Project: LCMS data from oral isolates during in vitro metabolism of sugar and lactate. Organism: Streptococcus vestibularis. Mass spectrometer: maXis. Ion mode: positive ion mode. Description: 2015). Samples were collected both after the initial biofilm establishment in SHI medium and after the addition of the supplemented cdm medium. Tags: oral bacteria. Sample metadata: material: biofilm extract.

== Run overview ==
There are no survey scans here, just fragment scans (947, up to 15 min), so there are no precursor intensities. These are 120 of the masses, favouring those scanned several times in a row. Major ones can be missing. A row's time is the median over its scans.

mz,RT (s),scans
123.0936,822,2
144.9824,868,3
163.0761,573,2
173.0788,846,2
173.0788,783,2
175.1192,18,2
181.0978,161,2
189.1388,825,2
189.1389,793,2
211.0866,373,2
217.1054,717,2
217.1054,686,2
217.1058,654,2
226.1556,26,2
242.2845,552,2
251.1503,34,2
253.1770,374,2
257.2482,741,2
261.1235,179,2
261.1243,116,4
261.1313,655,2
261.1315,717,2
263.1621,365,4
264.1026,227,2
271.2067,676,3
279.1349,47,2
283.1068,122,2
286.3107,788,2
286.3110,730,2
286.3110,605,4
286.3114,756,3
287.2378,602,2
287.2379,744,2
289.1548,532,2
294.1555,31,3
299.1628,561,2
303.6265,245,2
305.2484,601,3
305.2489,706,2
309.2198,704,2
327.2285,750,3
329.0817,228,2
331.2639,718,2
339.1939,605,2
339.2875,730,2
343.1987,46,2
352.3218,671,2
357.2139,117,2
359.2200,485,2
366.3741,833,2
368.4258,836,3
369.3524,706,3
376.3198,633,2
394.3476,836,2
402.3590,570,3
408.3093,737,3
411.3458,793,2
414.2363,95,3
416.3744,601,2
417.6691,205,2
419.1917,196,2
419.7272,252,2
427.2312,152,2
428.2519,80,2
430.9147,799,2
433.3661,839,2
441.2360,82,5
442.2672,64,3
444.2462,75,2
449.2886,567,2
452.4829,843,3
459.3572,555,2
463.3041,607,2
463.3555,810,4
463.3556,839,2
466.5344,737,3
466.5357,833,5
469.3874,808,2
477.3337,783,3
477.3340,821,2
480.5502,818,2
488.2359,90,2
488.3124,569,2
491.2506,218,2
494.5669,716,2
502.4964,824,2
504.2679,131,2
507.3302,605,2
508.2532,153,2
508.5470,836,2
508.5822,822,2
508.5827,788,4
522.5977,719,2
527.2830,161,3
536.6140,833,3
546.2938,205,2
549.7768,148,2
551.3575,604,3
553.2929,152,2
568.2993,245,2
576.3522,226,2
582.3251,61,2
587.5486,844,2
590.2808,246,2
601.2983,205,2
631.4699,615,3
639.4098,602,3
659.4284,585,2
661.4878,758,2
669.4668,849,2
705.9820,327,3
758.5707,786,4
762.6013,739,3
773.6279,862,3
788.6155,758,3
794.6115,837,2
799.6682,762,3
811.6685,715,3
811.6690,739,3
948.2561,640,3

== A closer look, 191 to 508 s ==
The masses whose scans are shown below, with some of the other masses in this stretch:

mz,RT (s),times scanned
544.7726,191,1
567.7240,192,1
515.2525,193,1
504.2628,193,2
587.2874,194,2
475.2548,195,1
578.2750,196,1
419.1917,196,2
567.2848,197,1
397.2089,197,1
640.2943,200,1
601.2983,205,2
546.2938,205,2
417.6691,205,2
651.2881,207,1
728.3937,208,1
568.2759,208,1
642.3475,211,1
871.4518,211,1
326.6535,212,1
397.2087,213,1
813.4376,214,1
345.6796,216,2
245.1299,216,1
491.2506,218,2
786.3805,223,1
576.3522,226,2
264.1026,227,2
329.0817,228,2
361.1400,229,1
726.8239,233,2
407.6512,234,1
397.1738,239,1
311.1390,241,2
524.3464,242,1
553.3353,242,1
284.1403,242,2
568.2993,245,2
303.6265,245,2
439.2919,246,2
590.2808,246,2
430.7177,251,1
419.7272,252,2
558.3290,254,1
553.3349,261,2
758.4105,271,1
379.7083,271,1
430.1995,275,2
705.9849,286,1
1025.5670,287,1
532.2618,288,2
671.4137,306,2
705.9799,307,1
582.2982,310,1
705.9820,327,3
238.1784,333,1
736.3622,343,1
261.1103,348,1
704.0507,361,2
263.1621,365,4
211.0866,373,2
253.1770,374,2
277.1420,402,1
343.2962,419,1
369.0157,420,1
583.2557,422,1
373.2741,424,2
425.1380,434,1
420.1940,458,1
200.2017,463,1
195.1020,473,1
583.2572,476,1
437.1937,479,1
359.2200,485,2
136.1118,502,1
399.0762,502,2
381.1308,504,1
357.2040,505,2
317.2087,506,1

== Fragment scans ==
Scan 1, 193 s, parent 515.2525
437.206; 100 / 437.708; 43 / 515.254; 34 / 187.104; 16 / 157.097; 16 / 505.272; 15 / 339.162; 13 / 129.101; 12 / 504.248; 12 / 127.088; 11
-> Precursor loses C6H6 to 437.206. Fragments with one fitting formula: 127.088 C6H11N2O+. Formula: undetermined. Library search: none.

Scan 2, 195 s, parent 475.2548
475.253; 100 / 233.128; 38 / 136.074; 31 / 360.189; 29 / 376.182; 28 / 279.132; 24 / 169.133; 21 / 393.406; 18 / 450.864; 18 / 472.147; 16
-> Likely formula C24H34N4O6 ([M+H]+, ion C24H35N4O6+). This scan alone may not settle the call.
Candidates for C24H34N4O6 [M+H]+, with the chance of each:
CC(C)C(N)C(=O)N1CCCC1C(=O)NC(Cc1ccc(O)cc1)C(=O)N1CCCC1C(=O)O (in silico), p=0.14
something else, p=0.86
Assigned peaks:
475.253: precursor
376.182: C19H26N3O5+
360.189: C19H26N3O4+
233.128: C13H17N2O2+
169.133: C9H17N2O+

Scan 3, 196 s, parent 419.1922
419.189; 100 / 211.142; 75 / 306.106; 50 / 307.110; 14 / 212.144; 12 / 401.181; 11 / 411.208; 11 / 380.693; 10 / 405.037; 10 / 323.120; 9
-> Likely formula C18H28N4O6 ([M+Na]+, ion C18H28N4NaO6+). Likely class: Polypeptides. This ion alone may not settle the call.
Assigned peaks:
419.189: precursor
401.181: C18H26N4NaO5+

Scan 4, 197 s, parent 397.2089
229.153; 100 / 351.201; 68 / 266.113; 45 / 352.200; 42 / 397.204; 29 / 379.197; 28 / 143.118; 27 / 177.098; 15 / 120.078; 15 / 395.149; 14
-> Elutes with scan 3, and together they fit one molecule, C18H28N4O6, as [M+Na]+ there and [M+H]+ here. That would make the ion C18H29N4O6+.
Candidates for C18H28N4O6 [M+H]+, with the chance of each:
CCC(C)C(NC(=O)C1CCCN1C(=O)CNC(=O)C1CCC(=O)N1)C(=O)O (in silico), p=0.15
CC(C)CC(NC(=O)C1CCCN1C(=O)CNC(=O)C1CCC(=O)N1)C(=O)O (in silico), p=0.04
something else, p=0.81
Assigned peaks:
397.204: precursor
379.197: C18H27N4O5+
351.201: C17H27N4O4+
266.113: C12H16N3O4+
229.153: C11H21N2O3+
177.098: C5H13N4O3+
143.118: C7H15N2O+

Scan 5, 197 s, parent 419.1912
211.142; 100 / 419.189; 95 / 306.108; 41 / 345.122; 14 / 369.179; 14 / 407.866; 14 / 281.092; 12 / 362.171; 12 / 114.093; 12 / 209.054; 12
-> Tentative composition C18H28N4NaO6+. This ion alone may not settle the call.
Assigned peaks:
419.189: precursor
369.179: C16H25N4O6+
281.092: C16H13N2O3+
114.093: C6H12NO+

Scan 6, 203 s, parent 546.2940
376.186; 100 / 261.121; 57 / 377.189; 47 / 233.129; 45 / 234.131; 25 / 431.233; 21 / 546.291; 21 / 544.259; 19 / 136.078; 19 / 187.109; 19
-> Likely formula C27H39N5O7 ([M+H]+, ion C27H40N5O7+). Likely class: Polypeptides. This scan alone may not settle the call.
Assigned peaks:
546.291: precursor
234.131: C10H20NO5+
187.109: C8H15N2O3+

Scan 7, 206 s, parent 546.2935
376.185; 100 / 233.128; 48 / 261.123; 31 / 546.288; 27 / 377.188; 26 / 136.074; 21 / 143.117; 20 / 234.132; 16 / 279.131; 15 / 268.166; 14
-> Likely formula C27H39N5O7 ([M+H]+, ion C27H40N5O7+). Likely class: Polypeptides.
Candidates for C27H39N5O7 [M+H]+, with the chance of each:
CC(N)C(=O)NC(C(=O)N1CCCC1C(=O)NC(Cc1ccc(O)cc1)C(=O)N1CCCC1C(=O)O)C(C)C, p=0.09
CCC(C)C(NC(=O)CN)C(=O)N1CCCC1C(=O)NC(Cc1ccc(O)cc1)C(=O)N1CCCC1C(=O)O (in silico), p=0.03
something else, p=0.88
Assigned peaks:
546.288: precursor
268.166: C13H22N3O3+
261.123: C14H17N2O3+
233.128: C13H17N2O2+
143.117: C7H15N2O+
136.074: C8H10NO+

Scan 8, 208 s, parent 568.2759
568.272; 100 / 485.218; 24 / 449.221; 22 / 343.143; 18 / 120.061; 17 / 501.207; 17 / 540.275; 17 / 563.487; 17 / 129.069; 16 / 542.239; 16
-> Comes out with scan 6, and together they fit one molecule, C27H39N5O7, as [M+H]+ there and [M+Na]+ here. So this ion is probably C27H39N5NaO7+.
Assigned peaks:
568.272: precursor
540.275: C26H39N5NaO6+
129.069: C10H9+

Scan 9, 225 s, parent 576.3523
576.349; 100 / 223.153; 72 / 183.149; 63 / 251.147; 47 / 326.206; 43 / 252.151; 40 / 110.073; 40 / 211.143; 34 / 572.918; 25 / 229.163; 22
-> Likely formula C28H45N7O6 ([M+H]+, ion C28H46N7O6+). Likely class: Polypeptides. This scan alone may not settle the call.
Assigned peaks:
576.349: precursor
252.151: C16H18N3+
229.163: C10H21N4O2+
211.143: C11H19N2O2+
183.149: C10H19N2O+

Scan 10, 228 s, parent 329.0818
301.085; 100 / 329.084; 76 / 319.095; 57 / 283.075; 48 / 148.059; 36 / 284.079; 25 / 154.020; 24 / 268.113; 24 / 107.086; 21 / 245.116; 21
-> Precursor loses CO to 301.085, CH2O2 to 283.075. Fragments with one fitting formula: 107.086 C8H11+. Formula: undetermined. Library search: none.

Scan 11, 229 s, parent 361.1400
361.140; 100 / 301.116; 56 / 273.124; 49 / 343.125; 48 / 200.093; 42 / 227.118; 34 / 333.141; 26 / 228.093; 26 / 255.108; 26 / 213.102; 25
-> Tentative composition C18H21N2O6+. This scan alone may not settle the call.
Assigned peaks:
361.140: precursor
343.125: C18H19N2O5+
333.141: C17H21N2O5+
301.116: C16H17N2O4+
273.124: C15H17N2O3+
227.118: C14H15N2O+
213.102: C13H13N2O+
200.093: C9H14NO4+

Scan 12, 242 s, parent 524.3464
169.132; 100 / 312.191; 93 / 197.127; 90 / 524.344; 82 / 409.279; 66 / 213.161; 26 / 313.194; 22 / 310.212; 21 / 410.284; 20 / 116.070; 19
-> Likely formula C26H45N5O6 ([M+H]+, ion C26H46N5O6+).
Candidates for C26H45N5O6 [M+H]+, with the chance of each:
CC(C)CC(NC(=O)C(N)C(C)C)C(=O)N1CCCC1C(=O)NC(C(=O)N1CCCC1C(=O)O)C(C)C, p=0.13
CCC(C)C(NC(=O)C(N)C(C)C)C(=O)N1CCCC1C(=O)NC(C(=O)N1CCCC1C(=O)O)C(C)C (in silico), p=0.03
something else, p=0.84
Assigned peaks:
524.344: precursor
409.279: C21H37N4O4+
312.191: C15H26N3O4+
197.127: C10H17N2O2+
116.070: C5H10NO2+

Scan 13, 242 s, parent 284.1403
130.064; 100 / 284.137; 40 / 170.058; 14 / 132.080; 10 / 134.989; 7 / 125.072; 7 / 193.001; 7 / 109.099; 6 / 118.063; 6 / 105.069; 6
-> [M+H]+ of C16H17N3O2; a weak lead is cyclo(L-Trp-L-Pro), O=C1NC(Cc2c[nH]c3ccccc23)C(=O)N2CCCC12 or something close to it.
Assigned peaks:
284.137: precursor
170.058: C11H8NO+
132.080: C9H10N+
130.064: C9H8N+
125.072: C6H9N2O+
118.063: C8H8N+
105.069: C8H9+

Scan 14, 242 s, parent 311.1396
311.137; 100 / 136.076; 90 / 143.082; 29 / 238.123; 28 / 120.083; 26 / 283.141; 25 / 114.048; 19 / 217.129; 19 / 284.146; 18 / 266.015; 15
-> Tentative composition C18H19N2O3+. This scan alone may not settle the call.

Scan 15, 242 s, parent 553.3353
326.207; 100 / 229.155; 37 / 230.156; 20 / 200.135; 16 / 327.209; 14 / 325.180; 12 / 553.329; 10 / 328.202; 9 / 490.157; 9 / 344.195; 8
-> Tentative composition C26H45N6O7+. This spectrum alone may not be enough to confirm it.
Candidates for C26H44N6O7 [M+H]+, with the chance of each:
CC(C)CC(N)C(=O)N1CCCC1C(=O)NC(C(=O)N1CCCC1C(=O)NC(CCC(N)=O)C(=O)O)C(C)C, p=0.23
CCC(C)C(N)C(=O)N1CCCC1C(=O)NC(C(=O)N1CCCC1C(=O)NC(CCC(N)=O)C(=O)O)C(C)C (in silico), p=0.04
something else, p=0.73
Assigned peaks:
326.207: C16H28N3O4+
325.180: C10H25N6O6+
229.155: C11H21N2O3+

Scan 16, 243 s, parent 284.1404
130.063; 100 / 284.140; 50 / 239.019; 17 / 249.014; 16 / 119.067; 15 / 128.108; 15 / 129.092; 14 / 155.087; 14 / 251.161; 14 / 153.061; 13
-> Likely formula C16H17N3O2 ([M+H]+, ion C16H18N3O2+).

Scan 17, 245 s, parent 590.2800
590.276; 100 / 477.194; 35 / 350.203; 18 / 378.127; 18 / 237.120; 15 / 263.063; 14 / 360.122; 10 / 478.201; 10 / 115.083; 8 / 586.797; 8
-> Tentative composition C26H41N5NaO9+. This ion alone may not settle the call.

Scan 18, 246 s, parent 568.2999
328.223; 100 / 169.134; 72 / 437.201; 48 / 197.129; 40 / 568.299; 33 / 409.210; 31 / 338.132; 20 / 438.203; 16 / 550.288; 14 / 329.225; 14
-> Tentative composition C26H42N5O9+.
Assigned peaks:
568.299: precursor
550.288: C26H40N5O8+
197.129: C10H17N2O2+
169.134: C9H17N2O+

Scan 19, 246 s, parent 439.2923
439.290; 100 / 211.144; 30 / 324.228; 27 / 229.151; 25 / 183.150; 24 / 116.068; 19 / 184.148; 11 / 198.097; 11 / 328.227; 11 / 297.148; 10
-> Likely formula C22H38N4O5 ([M+H]+, ion C22H39N4O5+). Likely class: Polypeptides. This scan alone may not settle the call.
Candidates for C22H38N4O5 [M+H]+, with the chance of each:
CCC(C)C(N)C(=O)N1CCCC1C(=O)NC(CC(C)C)C(=O)N1CCCC1C(=O)O (in silico), p=0.06
CC(C)CC(N)C(=O)N1CCCC1C(=O)NC(CC(C)C)C(=O)N1CCCC1C(=O)O (in silico), p=0.05
CCC(C)C(NC(=O)C1CCCN1C(=O)C(N)CC(C)C)C(=O)N1CCCC1C(=O)O (in silico), p=0.03
something else, p=0.86
Assigned peaks:
439.290: precursor
328.227: C21H30NO2+
324.228: C17H30N3O3+
211.144: C11H19N2O2+
183.150: C10H19N2O+

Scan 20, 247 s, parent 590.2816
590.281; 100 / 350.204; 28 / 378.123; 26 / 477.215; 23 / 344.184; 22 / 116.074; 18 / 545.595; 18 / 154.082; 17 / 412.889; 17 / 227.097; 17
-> Tentative composition C26H41N5NaO9+. This ion alone may not settle the call.
Assigned peaks:
590.281: precursor
227.097: C5H15N4O6+

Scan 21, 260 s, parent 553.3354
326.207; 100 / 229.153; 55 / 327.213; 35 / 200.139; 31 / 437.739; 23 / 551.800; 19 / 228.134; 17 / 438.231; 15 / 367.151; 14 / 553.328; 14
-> Tentative composition C26H45N6O7+.
Candidates for C26H44N6O7 [M+H]+, with the chance of each:
CCC(C)C(NC(=O)C(N)CC(N)=O)C(=O)N1CCCC1C(=O)N1CCCC1C(=O)NC(CC(C)C)C(=O)O, p=0.28
something else, p=0.72
Assigned peaks:
553.328: precursor
438.231: C20H32N5O6+
367.151: C17H23N2O7+
229.153: C11H21N2O3+
228.134: C10H18N3O3+
200.139: C9H18N3O2+

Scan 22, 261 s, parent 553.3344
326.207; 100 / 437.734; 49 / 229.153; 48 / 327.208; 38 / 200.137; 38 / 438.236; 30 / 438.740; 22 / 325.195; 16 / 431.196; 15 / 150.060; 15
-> Tentative composition C26H45N6O7+. This spectrum alone may not be enough to confirm it.
Candidates for C26H44N6O7 [M+H]+, with the chance of each:
CC(C)CC(N)C(=O)N1CCCC1C(=O)NC(C(=O)N1CCCC1C(=O)NC(CCC(N)=O)C(=O)O)C(C)C, p=0.23
CCC(C)C(N)C(=O)N1CCCC1C(=O)NC(C(=O)N1CCCC1C(=O)NC(CCC(N)=O)C(=O)O)C(C)C (in silico), p=0.04
something else, p=0.73
Assigned peaks:
229.153: C11H21N2O3+

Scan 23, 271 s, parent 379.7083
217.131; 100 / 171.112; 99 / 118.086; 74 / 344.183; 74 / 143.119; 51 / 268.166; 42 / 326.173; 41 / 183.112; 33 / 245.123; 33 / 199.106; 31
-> Fragments with one fitting formula: 118.086 C5H12NO2+. Formula: undetermined. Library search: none.

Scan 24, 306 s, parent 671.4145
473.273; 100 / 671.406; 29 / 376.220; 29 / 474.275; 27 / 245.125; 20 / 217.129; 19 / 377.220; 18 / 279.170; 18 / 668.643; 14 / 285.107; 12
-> Tentative composition C35H55N6O7+. This scan alone may not settle the call.
Candidates for C35H54N6O7 [M+H]+, with the chance of each:
CC(C)CC(NC(=O)C(Cc1ccccc1)NC(=O)C1CCCN1C(=O)C1CCCN1C(=O)C(NC(=O)C(N)C(C)C)C(C)C)C(=O)O, p=0.19
something else, p=0.81
Assigned peaks:
671.406: precursor
279.170: C15H23N2O3+
217.129: C8H17N4O3+

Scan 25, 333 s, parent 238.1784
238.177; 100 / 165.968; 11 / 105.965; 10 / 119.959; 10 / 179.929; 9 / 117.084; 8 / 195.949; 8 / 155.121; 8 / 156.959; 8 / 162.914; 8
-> Tentative composition C12H25NNaO2+. This ion alone may not settle the call.

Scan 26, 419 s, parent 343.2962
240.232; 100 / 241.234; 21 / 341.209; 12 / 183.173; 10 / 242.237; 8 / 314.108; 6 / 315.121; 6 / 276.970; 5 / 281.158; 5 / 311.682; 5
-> Tentative composition C19H39N2O3+. Likely class: Carboxylic acids and derivatives.
Assigned peaks:
240.232: C15H30NO+
183.173: C12H23O+

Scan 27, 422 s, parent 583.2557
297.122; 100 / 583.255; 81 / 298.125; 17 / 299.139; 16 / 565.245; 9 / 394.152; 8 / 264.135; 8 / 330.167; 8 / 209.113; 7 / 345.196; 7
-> Tentative composition C33H35N4O6+.
Assigned peaks:
583.255: precursor
565.245: C33H33N4O5+
394.152: C25H20N3O2+
345.196: C23H25N2O+
297.122: C17H17N2O3+
209.113: C7H17N2O5+

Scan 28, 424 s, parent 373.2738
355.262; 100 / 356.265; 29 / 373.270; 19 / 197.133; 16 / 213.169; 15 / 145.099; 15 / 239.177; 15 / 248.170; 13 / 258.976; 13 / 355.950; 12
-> Tentative composition C24H37O3+.

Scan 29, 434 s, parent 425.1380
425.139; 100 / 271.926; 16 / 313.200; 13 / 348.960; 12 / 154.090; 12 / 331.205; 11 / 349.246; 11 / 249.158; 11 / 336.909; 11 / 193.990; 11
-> Tentative composition C22H26KO6+. This ion alone may not settle the call. Much of the strong signal is not assigned to this ion.

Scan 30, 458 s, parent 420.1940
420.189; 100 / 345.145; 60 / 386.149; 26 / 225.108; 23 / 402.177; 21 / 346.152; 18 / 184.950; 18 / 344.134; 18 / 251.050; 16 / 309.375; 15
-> Precursor loses H2O to 402.177. Tentative formulas, best first: C21H27FN3O5+ 0.77. Top candidate: [M+H]+ of C21H26FN3O5. Assuming C21H27FN3O5+: fragments: 402.177 C21H25FN3O4+, 386.149 C20H21FN3O4+, 225.108 C16H14F+. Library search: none.

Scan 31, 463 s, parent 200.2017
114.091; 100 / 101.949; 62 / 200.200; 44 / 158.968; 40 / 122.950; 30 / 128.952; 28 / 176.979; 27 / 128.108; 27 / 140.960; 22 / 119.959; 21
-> Tentative composition C12H26NO+. Much of the strong signal is not assigned to this ion.

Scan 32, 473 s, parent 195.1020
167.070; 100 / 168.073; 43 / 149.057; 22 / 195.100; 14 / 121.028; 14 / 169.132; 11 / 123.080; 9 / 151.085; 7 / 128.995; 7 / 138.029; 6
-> Likely formula C11H14O3 ([M+H]+, ion C11H15O3+).
Assigned peaks:
195.100: precursor
167.070: C9H11O3+
123.080: C8H11O+
121.028: C7H5O2+

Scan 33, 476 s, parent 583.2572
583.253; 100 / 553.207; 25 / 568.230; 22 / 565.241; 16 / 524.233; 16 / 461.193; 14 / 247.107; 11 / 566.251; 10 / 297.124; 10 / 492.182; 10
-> Likely formula C33H34N4O6 ([M+H]+, ion C33H35N4O6+). Likely class: Tetrapyrroles and derivatives. This scan alone may not settle the call.
Candidates for C33H34N4O6 [M+H]+, with the chance of each:
C=CC1=C(C)C(=Cc2[nH]c(C=C3NC(=O)C(CCC(=O)O)=C3C)c(C)c2C=C)N=C1C=C1NC(=O)C(CCC(=O)O)=C1C, p=0.12
C=CC1=C(C)C(=O)NC1=CC1=NC2=Cc3c(C)c(CCC(=O)O)c(C=C4NC(=O)C(C)=C4CCC(=O)O)n3CCC2=C1C, p=0.08
C=Cc1c(C)c2n(c1=CC1=NC(=O)C(CCC(=O)O)=C1C)CCc1c([nH]c(C=C3NC(=O)C(CCC(=O)O)=C3C)c1C)C=2, p=0.06
C=CC1=C(C=c2[nH]c(=CC3=NC(=CC4=NC(=O)C(C)=C4CCC(=O)O)C(CCC(=O)O)=C3C)c(C=C)c2C)NC(=O)C1C, p=0.03
something else, p=0.71
Assigned peaks:
583.253: precursor
565.241: C33H33N4O5+
553.207: C31H29N4O6+
492.182: C31H26NO5+
247.107: C13H15N2O3+

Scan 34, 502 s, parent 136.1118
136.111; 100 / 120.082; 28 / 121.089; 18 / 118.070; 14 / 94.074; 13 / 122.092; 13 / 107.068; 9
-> The ion is C9H14N+.

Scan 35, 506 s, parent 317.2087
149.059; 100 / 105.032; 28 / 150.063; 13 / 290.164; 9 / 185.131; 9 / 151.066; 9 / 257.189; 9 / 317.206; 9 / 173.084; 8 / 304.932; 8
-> Tentative composition C20H29O3+. This scan alone may not settle the call.
Assigned peaks:
257.189: C18H25O+
185.131: C14H17+
149.059: C9H9O2+
105.032: C7H5O+

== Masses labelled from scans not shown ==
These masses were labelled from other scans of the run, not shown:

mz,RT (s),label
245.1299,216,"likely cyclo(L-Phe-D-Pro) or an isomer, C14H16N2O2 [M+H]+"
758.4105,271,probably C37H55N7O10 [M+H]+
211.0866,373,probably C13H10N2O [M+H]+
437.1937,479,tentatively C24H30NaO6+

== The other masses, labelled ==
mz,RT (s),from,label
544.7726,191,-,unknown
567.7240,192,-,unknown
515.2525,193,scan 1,unknown
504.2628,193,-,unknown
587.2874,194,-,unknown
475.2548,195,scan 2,probably C24H34N4O6 [M+H]+
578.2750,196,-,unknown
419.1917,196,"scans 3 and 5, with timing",probably [M+Na]+ of the molecule that gives 397.2089 (C18H28N4O6)
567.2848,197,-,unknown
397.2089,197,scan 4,probably C18H28N4O6 [M+H]+
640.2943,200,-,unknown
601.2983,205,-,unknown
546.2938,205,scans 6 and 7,probably C27H39N5O7 [M+H]+
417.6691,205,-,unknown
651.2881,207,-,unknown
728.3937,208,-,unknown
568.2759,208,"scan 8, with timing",probably [M+Na]+ of the molecule that gives 546.2938 (C27H39N5O7)
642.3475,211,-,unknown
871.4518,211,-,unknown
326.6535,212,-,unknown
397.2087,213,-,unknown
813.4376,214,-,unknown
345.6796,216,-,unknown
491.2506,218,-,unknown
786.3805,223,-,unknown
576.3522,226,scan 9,probably C28H45N7O6 [M+H]+
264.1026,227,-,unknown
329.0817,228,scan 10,unknown
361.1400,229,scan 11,tentatively C18H21N2O6+
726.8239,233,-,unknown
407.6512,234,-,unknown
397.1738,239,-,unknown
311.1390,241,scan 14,tentatively C18H19N2O3+
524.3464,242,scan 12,probably C26H45N5O6 [M+H]+
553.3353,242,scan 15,tentatively C26H45N6O7+
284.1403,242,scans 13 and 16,"tentatively cyclo(L-Trp-L-Pro) or an isomer, C16H17N3O2 [M+H]+"
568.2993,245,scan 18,tentatively C26H42N5O9+
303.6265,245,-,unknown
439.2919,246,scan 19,probably C22H38N4O5 [M+H]+
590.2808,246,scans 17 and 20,tentatively C26H41N5NaO9+
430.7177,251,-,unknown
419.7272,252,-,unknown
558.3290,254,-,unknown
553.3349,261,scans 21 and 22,tentatively C26H45N6O7+
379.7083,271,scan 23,unknown
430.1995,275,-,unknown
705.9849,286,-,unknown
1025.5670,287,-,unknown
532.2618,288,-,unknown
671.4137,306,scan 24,tentatively C35H55N6O7+
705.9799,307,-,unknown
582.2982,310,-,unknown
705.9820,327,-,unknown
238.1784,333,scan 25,tentatively C12H25NNaO2+
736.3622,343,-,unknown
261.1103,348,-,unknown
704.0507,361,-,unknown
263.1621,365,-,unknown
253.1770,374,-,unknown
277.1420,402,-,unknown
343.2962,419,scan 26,tentatively C19H39N2O3+
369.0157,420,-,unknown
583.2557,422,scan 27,tentatively C33H35N4O6+
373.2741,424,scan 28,tentatively C24H37O3+
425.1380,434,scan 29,tentatively C22H26KO6+ (the spectrum may be mixed)
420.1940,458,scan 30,unknown
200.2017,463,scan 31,tentatively C12H26NO+ (the spectrum may be mixed)
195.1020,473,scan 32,probably C11H14O3 [M+H]+
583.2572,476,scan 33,probably C33H34N4O6 [M+H]+
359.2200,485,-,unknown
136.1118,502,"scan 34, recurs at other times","probably C9H14N+ (perhaps background, or a peak's tail)"
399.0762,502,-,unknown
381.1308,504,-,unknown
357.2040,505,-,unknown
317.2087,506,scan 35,tentatively C20H29O3+

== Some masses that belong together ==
- At 197 s, 2 masses probably come from one molecule, C18H28N4O6: 397.2089 [M+H]+ and 419.1917 [M+Na]+.
- At 205 s, 2 masses probably come from one molecule, C27H39N5O7: 546.2938 [M+H]+ and 568.2759 [M+Na]+.